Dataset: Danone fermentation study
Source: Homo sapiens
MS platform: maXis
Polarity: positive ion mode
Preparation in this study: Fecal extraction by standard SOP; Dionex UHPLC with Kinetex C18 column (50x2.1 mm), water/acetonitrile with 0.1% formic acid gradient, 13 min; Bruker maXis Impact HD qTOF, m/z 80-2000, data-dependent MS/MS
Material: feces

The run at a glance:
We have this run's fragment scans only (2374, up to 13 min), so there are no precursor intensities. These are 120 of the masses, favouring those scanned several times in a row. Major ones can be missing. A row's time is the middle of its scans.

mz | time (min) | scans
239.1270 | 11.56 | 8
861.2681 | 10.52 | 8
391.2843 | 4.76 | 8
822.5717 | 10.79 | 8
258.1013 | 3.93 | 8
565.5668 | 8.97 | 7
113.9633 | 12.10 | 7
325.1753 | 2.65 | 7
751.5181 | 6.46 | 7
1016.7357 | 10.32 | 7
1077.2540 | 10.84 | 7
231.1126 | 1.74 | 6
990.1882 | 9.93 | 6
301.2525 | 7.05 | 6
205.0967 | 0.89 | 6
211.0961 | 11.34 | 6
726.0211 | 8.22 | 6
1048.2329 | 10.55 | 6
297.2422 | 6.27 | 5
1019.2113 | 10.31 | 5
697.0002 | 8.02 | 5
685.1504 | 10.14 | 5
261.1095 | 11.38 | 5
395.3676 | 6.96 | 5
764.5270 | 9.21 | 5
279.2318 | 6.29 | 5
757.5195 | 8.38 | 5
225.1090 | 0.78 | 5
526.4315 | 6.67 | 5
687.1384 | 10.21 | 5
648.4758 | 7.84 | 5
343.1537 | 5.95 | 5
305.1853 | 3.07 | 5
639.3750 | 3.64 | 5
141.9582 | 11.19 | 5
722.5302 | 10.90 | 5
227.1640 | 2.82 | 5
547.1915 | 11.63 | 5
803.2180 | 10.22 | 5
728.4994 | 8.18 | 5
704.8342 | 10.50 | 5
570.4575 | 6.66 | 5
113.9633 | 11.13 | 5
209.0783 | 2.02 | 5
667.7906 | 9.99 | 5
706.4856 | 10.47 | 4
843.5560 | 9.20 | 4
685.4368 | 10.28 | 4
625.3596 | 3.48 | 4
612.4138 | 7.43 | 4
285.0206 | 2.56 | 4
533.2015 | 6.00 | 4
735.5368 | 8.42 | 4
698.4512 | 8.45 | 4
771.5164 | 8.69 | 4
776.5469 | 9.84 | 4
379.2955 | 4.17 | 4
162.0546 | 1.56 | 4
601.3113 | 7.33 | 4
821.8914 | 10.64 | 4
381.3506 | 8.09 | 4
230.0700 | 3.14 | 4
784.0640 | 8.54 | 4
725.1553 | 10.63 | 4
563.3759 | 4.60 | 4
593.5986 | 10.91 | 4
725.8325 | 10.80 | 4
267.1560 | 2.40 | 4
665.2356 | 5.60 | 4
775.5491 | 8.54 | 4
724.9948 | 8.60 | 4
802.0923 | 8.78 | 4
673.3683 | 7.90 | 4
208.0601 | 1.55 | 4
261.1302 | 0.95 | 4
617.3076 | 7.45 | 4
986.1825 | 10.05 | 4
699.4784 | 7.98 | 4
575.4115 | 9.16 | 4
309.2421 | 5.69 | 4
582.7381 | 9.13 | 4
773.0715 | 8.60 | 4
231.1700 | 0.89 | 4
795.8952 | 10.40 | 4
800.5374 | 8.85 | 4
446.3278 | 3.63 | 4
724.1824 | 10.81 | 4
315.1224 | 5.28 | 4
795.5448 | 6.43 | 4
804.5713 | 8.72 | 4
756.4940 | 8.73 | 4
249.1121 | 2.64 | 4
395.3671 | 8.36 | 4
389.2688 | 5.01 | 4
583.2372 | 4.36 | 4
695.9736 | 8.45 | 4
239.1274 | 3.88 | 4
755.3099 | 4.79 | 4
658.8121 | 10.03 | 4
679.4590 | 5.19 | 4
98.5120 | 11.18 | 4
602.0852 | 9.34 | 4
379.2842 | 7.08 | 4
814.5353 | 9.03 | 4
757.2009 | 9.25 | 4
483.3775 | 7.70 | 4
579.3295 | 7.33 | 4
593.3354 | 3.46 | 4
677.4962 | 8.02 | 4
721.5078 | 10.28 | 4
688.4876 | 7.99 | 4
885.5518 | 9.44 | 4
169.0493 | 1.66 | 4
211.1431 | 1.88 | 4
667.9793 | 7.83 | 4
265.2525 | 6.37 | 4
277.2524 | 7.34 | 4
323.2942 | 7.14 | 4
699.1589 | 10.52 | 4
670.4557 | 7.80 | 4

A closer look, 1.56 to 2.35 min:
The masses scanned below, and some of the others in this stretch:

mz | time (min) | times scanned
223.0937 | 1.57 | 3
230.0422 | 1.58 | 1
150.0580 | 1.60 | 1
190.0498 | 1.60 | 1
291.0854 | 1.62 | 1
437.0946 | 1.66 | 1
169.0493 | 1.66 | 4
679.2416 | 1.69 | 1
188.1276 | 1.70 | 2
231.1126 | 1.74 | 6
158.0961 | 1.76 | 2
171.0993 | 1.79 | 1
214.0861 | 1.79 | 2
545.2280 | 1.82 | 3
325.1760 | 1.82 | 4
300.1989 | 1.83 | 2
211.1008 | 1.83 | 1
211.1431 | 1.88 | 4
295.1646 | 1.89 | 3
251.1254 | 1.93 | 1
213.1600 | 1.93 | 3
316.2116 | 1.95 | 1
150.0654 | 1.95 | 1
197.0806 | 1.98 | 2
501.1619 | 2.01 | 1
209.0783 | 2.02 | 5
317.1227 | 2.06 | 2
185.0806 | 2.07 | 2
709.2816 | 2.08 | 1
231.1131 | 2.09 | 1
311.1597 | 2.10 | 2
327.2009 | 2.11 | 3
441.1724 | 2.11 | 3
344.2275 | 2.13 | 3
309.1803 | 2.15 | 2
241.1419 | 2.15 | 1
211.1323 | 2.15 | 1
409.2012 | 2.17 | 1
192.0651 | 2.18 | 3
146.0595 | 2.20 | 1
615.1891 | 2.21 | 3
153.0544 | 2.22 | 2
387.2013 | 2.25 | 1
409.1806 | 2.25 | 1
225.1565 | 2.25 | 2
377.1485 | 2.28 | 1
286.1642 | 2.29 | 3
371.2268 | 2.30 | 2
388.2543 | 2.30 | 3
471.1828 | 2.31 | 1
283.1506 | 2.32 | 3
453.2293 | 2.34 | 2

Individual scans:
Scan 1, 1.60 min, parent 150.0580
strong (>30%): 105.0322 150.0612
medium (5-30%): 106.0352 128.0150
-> Ion formula probably C5H12NO2S+.

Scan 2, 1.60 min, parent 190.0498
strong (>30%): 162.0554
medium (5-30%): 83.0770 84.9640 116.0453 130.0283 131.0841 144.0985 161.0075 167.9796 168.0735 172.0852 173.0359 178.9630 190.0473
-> C10H8NO3+; most likely C10H7NO3 as [M+H]+. No structure assigned.
Peak formulas, by exact mass: 162.0554 C9H8NO2+ loss of CO; 190.0473 precursor
Candidates for C10H7NO3 [M+H]+, with the chance of each: Kynurenic acid, O=C(O)c1cc(=O)c2ccccc2[nH]1 0.39; 4-[(4-hydroxyphenyl)methylidene]-1,3-oxazol-5-one, O=C1OC=NC1=Cc1ccc(O)cc1 0.09; (4-oxo-1H-quinolin-2-yl) formate, O=COc1cc(=O)c2ccccc2[nH]1 0.05; other 0.47

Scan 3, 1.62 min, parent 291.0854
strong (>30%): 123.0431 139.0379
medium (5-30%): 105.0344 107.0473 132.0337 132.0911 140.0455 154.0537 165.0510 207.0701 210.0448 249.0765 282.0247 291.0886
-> Composition C15H15O6+; not identified further.
Peak formulas, by exact mass: 123.0431 C7H7O2+; 139.0379 C7H7O3+; 140.0455 C7H8O3+•; 291.0886 precursor
Candidates for C15H14O6 [M+H]+, with the chance of each: epicatechin, Oc1cc(O)c2c(c1)OC(c1ccc(O)c(O)c1)C(O)C2 0.35; 3`,4,4`,5,7-Pentahydroxyflavan, Oc1cc(O)c2c(c1)OC(c1ccc(O)c(O)c1)CC2O 0.04; 2-(2,3-dihydroxyphenyl)-3,4-dihydro-2H-chromene-3,5,7-triol, Oc1cc(O)c2c(c1)OC(c1cccc(O)c1O)C(O)C2 0.04; other 0.57

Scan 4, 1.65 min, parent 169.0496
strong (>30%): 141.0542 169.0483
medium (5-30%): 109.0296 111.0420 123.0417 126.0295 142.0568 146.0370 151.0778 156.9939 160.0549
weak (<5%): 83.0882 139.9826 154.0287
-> C8H9O4+; most likely C8H8O4 as [M+H]+. No structure assigned.

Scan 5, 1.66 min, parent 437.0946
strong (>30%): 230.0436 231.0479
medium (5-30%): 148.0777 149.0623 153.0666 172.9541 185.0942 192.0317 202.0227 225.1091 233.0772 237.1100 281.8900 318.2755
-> Ion formula probably C20H18N2NaO8+. Another ion of the same compound would help confirm this.
Peak formulas, by exact mass: 202.0227 C9H7NaO4+•; 230.0436 C12H8NO4+

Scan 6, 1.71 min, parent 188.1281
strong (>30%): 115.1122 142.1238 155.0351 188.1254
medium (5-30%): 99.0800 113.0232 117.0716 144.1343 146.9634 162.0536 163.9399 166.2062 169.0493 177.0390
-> Small ions: 99.0800 C6H11O+. No confident formula. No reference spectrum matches.

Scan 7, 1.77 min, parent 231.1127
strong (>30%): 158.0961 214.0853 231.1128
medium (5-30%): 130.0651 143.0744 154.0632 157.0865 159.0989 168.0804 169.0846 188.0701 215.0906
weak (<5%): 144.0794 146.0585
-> C13H14N2O2, seen as [M+H]+. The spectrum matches Tetrahydroharman-3-carboxylic acid, CC1NC(C(=O)O)Cc2c1[nH]c1ccccc21 (MSI level 2). Belongs to Alkaloids and derivatives > Harmala alkaloids.
Peak formulas, by exact mass: 130.0651 C9H8N+ indolylmethyl (quinolinium); 158.0961 C11H12N+ loss of C2H3NO2; 168.0804 C12H10N+ loss of CH5NO2; 188.0701 C11H10NO2+ loss of C2H5N; 214.0853 C13H12NO2+ loss of NH3; 231.1128 precursor

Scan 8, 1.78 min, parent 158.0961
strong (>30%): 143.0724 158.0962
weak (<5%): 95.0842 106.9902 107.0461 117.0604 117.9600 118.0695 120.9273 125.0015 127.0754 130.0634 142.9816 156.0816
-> Composition C11H12N+; not identified further. This scan alone may not settle the call.
Peak formulas, by exact mass: 143.0724 C10H9N+•; 158.0962 precursor

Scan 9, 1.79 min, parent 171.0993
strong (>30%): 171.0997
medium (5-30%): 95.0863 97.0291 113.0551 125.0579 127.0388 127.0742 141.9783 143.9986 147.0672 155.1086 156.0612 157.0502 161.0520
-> Ion formula probably C7H16NaO3+.

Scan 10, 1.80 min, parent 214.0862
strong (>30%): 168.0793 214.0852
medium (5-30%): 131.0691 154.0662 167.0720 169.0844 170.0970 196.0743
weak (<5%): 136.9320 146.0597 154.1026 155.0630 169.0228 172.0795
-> Comes out with scan 7, and together they fit one molecule, C13H14N2O2, as [M+H]+ there and [M+H-NH3]+ here. The ion is then C13H12NO2+.

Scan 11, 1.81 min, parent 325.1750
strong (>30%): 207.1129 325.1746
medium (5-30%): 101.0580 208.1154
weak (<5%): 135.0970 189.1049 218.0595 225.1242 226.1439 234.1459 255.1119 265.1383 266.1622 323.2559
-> Tentative formulas, best first: C16H25N2O5+ 0.09. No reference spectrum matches.

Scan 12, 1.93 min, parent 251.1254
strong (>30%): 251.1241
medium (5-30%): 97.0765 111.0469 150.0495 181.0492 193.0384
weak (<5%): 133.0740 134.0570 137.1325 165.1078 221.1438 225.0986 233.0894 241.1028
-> Ion formula probably C12H20NaO4+. This scan alone may not settle the call.

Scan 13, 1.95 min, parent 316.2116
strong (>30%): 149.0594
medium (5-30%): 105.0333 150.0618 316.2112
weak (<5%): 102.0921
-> Ion formula probably C16H30NO5+. This scan alone may not settle the call.
Peak formulas, by exact mass: 105.0333 C7H5O+; 149.0594 C9H9O2+; 316.2112 precursor

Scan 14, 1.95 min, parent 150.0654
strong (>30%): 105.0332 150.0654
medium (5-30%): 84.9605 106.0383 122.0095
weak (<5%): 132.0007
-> Ion formula probably C7H8N3O+.

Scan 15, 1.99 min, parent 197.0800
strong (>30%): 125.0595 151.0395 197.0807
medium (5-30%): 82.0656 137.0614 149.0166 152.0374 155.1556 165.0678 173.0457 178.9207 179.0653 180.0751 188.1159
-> C10H13O4+; most likely C10H12O4 as [M+H]+. No structure assigned. This scan alone may not settle the call.
Peak formulas, by exact mass: 125.0595 C7H9O2+ loss of C3H4O2; 151.0395 C8H7O3+ loss of C2H6O; 197.0807 precursor
Candidates for C10H12O4 [M+H]+, with the chance of each: beta-Hydroxypropiovanillone, COc1cc(C(=O)CCO)ccc1O 0.28; Ethyl vanillate, CCOC(=O)c1ccc(O)c(OC)c1 0.06; other 0.66

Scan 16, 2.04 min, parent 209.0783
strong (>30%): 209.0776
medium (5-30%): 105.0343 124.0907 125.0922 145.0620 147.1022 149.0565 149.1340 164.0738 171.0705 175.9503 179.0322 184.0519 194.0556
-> Ion formula probably C9H14NaO4+.

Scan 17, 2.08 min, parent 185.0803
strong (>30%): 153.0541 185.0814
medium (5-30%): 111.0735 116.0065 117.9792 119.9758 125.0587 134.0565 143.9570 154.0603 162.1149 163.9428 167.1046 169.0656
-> Ion formula probably C9H13O4+.

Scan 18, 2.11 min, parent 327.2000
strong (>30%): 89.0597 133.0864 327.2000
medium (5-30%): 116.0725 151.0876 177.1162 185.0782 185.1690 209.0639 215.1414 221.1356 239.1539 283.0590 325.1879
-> Tentatively heptaethylene glycol, OCCOCCOCCOCCOCCOCCOCCO (C14H30O8, [M+H]+).
Peak formulas, by exact mass: 89.0597 C4H9O2+; 133.0864 C6H13O3+; 327.2000 precursor
Candidates for C14H30O8 [M+H]+, with the chance of each: heptaethylene glycol, OCCOCCOCCOCCOCCOCCOCCO 0.58; other 0.42

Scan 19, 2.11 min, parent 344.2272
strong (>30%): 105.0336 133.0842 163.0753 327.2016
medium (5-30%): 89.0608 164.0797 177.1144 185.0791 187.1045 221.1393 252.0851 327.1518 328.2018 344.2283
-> Appears at about the same time as scan 18, and together they fit one molecule, C14H30O8, as [M+H]+ there and [M+NH4]+ here. The ion is then C14H34NO8+.
Peak formulas, by exact mass: 105.0336 C7H5O+; 163.0753 C10H11O2+; 177.1144 C11H15NO+•; 327.2016 C14H31O8+ loss of NH3; 344.2283 precursor

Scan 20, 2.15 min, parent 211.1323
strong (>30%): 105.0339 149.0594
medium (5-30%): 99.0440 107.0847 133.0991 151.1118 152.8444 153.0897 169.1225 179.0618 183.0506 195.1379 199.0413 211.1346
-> C12H19O3+; most likely C12H18O3 as [M+H]+. No structure assigned.
Peak formulas, by exact mass: 99.0440 C5H7O2+; 105.0339 C7H5O+; 107.0847 C8H11+; 149.0594 C9H9O2+; 151.1118 C10H15O+ loss of C2H4O2; 153.0897 C9H13O2+ loss of C3H6O; 169.1225 C10H17O2+ loss of C2H2O; 211.1346 precursor
Candidates for C12H18O3 [M+H]+, with the chance of each: CC(=O)C=CC1C2(C)CC(O)CC1(C)O2 0.10; other 0.90

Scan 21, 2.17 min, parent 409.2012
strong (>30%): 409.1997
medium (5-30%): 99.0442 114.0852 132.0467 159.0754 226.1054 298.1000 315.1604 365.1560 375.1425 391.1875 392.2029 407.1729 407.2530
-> Small ions: 159.0754 C6H11N2O3+, 99.0442 C5H7O2+. No confident formula. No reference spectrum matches.

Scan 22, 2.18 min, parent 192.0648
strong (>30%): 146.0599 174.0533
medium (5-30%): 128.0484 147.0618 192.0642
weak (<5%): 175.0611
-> Tentatively (2-oxo-2,3-dihydro-1H-indol-3-yl)acetic acid, O=C(O)CC1C(O)=Nc2ccccc21 (C10H9NO3, [M+H]+). This scan alone may not settle the call.
Peak formulas, by exact mass: 128.0484 C9H6N+ loss of CH2O2 + H2O; 146.0599 C9H8NO+ loss of CH2O2; 192.0642 precursor
Candidates for C10H9NO3 [M+H]+, with the chance of each: (2-oxo-2,3-dihydro-1H-indol-3-yl)acetic acid, O=C(O)CC1C(O)=Nc2ccccc21 0.56; 5-hydroxyindole-3-acetic acid, O=C(O)Cc1c[nH]c2ccc(O)cc12 0.04; other 0.40

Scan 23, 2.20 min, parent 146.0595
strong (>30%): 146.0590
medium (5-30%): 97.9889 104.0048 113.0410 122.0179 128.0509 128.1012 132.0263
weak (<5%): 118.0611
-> Composition C9H8NO+; not identified further. This scan alone may not settle the call.

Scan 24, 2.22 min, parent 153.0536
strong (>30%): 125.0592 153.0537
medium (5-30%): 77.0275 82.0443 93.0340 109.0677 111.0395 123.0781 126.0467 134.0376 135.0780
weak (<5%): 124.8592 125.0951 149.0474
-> Precursor loses CO to 125.0592. Small ions: 125.0592 C7H9O2+. No confident formula. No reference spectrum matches.

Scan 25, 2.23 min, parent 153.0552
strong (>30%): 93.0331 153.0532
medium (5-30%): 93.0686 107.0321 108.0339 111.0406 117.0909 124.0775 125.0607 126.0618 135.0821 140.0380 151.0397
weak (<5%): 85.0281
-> Composition C8H9O3+; not identified further. This scan alone may not settle the call.

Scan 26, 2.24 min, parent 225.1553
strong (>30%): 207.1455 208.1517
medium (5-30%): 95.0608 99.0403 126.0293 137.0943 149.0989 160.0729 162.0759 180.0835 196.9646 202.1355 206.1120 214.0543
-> Precursor loses H2O to 207.1455. No confident formula. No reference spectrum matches.

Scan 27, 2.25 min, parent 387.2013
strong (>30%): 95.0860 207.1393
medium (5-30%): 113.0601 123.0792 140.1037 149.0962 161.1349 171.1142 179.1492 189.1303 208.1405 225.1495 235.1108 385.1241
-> C19H31O8+; most likely C19H30O8 as [M+H]+. No structure assigned.

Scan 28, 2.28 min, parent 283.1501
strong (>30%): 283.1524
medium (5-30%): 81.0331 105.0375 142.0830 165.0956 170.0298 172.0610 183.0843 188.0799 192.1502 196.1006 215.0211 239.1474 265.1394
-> Precursor loses H2O to 265.1394. Small ions: 81.0331 C5H5O+. No confident formula. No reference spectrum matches.

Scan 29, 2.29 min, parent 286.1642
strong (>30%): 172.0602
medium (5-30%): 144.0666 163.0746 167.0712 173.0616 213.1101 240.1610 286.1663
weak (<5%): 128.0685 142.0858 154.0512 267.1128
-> C14H24NO5+; most likely C14H23NO5 as [M+H]+. No structure assigned. This scan alone may not settle the call.
Peak formulas, by exact mass: 172.0602 C7H10NO4+; 286.1663 precursor

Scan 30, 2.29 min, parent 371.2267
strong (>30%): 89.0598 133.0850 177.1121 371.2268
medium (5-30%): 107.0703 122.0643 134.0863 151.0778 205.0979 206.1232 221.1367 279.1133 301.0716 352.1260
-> Ion formula probably C16H35O9+.
Peak formulas, by exact mass: 89.0598 C4H9O2+; 107.0703 C4H11O3+; 133.0850 C6H13O3+; 177.1121 C8H17O4+; 371.2268 precursor

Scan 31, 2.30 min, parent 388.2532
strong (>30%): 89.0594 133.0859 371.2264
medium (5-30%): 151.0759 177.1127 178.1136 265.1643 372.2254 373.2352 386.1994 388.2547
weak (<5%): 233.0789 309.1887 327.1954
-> [M+NH4]+ of C16H34O9, probably Octaethylene glycol, OCCOCCOCCOCCOCCOCCOCCOCCO. This scan alone may not settle the call.
Peak formulas, by exact mass: 89.0594 C4H9O2+ (piece *CCOCCO); 133.0859 C6H13O3+ (piece *CCOCCOCCO); 151.0759 C9H11O2+; 177.1127 C8H17O4+ (piece *CCOCCOCCOCCO); 371.2264 C16H35O9+ loss of NH3; 388.2547 precursor
Candidates for C16H34O9 [M+NH4]+, with the chance of each: Octaethylene glycol, OCCOCCOCCOCCOCCOCCOCCOCCO 0.78; other 0.22

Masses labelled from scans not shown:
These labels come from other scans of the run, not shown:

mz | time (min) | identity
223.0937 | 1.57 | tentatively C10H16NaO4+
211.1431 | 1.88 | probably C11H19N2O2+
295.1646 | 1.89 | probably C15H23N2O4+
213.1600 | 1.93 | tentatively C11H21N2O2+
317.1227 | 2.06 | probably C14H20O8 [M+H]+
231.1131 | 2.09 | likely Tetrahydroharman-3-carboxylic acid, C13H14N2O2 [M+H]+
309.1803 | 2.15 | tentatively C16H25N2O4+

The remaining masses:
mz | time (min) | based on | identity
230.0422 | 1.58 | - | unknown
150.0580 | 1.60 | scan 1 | tentatively C5H12NO2S+
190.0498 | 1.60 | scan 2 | probably C10H7NO3 [M+H]+
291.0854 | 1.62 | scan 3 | C15H15O6+
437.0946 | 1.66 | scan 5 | tentatively C20H18N2NaO8+
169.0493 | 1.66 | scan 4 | probably C8H8O4 [M+H]+
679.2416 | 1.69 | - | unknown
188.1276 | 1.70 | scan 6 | unknown
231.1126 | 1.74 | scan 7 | putatively Tetrahydroharman-3-carboxylic acid, C13H14N2O2 [M+H]+
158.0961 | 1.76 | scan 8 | probably C11H12N+
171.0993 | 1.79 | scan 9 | tentatively C7H16NaO3+
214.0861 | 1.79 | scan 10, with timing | probably [M+H-NH3]+ of the molecule that gives 231.1126 (putatively Tetrahydroharman-3-carboxylic acid)
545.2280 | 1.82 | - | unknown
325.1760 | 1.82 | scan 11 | unknown
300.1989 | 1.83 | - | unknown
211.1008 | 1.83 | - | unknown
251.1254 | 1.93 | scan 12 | tentatively C12H20NaO4+
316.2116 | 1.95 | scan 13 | tentatively C16H30NO5+
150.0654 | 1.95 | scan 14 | tentatively C7H8N3O+
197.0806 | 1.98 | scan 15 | probably C10H12O4 [M+H]+
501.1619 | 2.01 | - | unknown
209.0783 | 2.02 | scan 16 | tentatively C9H14NaO4+
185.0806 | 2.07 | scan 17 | tentatively C9H13O4+
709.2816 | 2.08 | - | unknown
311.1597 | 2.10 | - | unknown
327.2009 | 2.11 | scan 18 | tentatively heptaethylene glycol, C14H30O8 [M+H]+, usually a lab contaminant
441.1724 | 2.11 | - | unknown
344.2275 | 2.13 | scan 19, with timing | probably [M+NH4]+ of the molecule that gives 327.2009 (tentatively heptaethylene glycol), usually a lab contaminant
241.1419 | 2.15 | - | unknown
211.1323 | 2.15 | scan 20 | probably C12H18O3 [M+H]+
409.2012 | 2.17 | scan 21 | unknown
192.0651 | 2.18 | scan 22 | tentatively (2-oxo-2,3-dihydro-1H-indol-3-yl)acetic acid, C10H9NO3 [M+H]+
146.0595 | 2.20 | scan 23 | probably C9H8NO+
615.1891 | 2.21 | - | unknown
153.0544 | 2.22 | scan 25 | probably C8H9O3+
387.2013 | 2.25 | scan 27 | probably C19H30O8 [M+H]+
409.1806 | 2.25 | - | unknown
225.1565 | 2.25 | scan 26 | unknown
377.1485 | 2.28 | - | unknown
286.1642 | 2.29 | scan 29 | probably C14H23NO5 [M+H]+
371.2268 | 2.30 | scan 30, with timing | probably [M+H]+ of the molecule that gives 388.2543 (likely Octaethylene glycol), usually a lab contaminant
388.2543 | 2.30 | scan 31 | likely Octaethylene glycol, C16H34O9 [M+NH4]+, usually a lab contaminant
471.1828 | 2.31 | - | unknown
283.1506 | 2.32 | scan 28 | unknown
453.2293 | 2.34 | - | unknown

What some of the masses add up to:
- At 1.74 min, 2 masses probably come from one molecule, putatively Tetrahydroharman-3-carboxylic acid (C13H14N2O2): 231.1126 [M+H]+ and 214.0861 [M+H-NH3]+.
- At 2.11 min, 2 masses probably come from one molecule, tentatively heptaethylene glycol (C14H30O8), usually a lab contaminant: 327.2009 [M+H]+ and 344.2275 [M+NH4]+.
- At 2.30 min, 2 masses probably come from one molecule, likely Octaethylene glycol (C16H34O9), usually a lab contaminant: 388.2543 [M+NH4]+ and 371.2268 [M+H]+.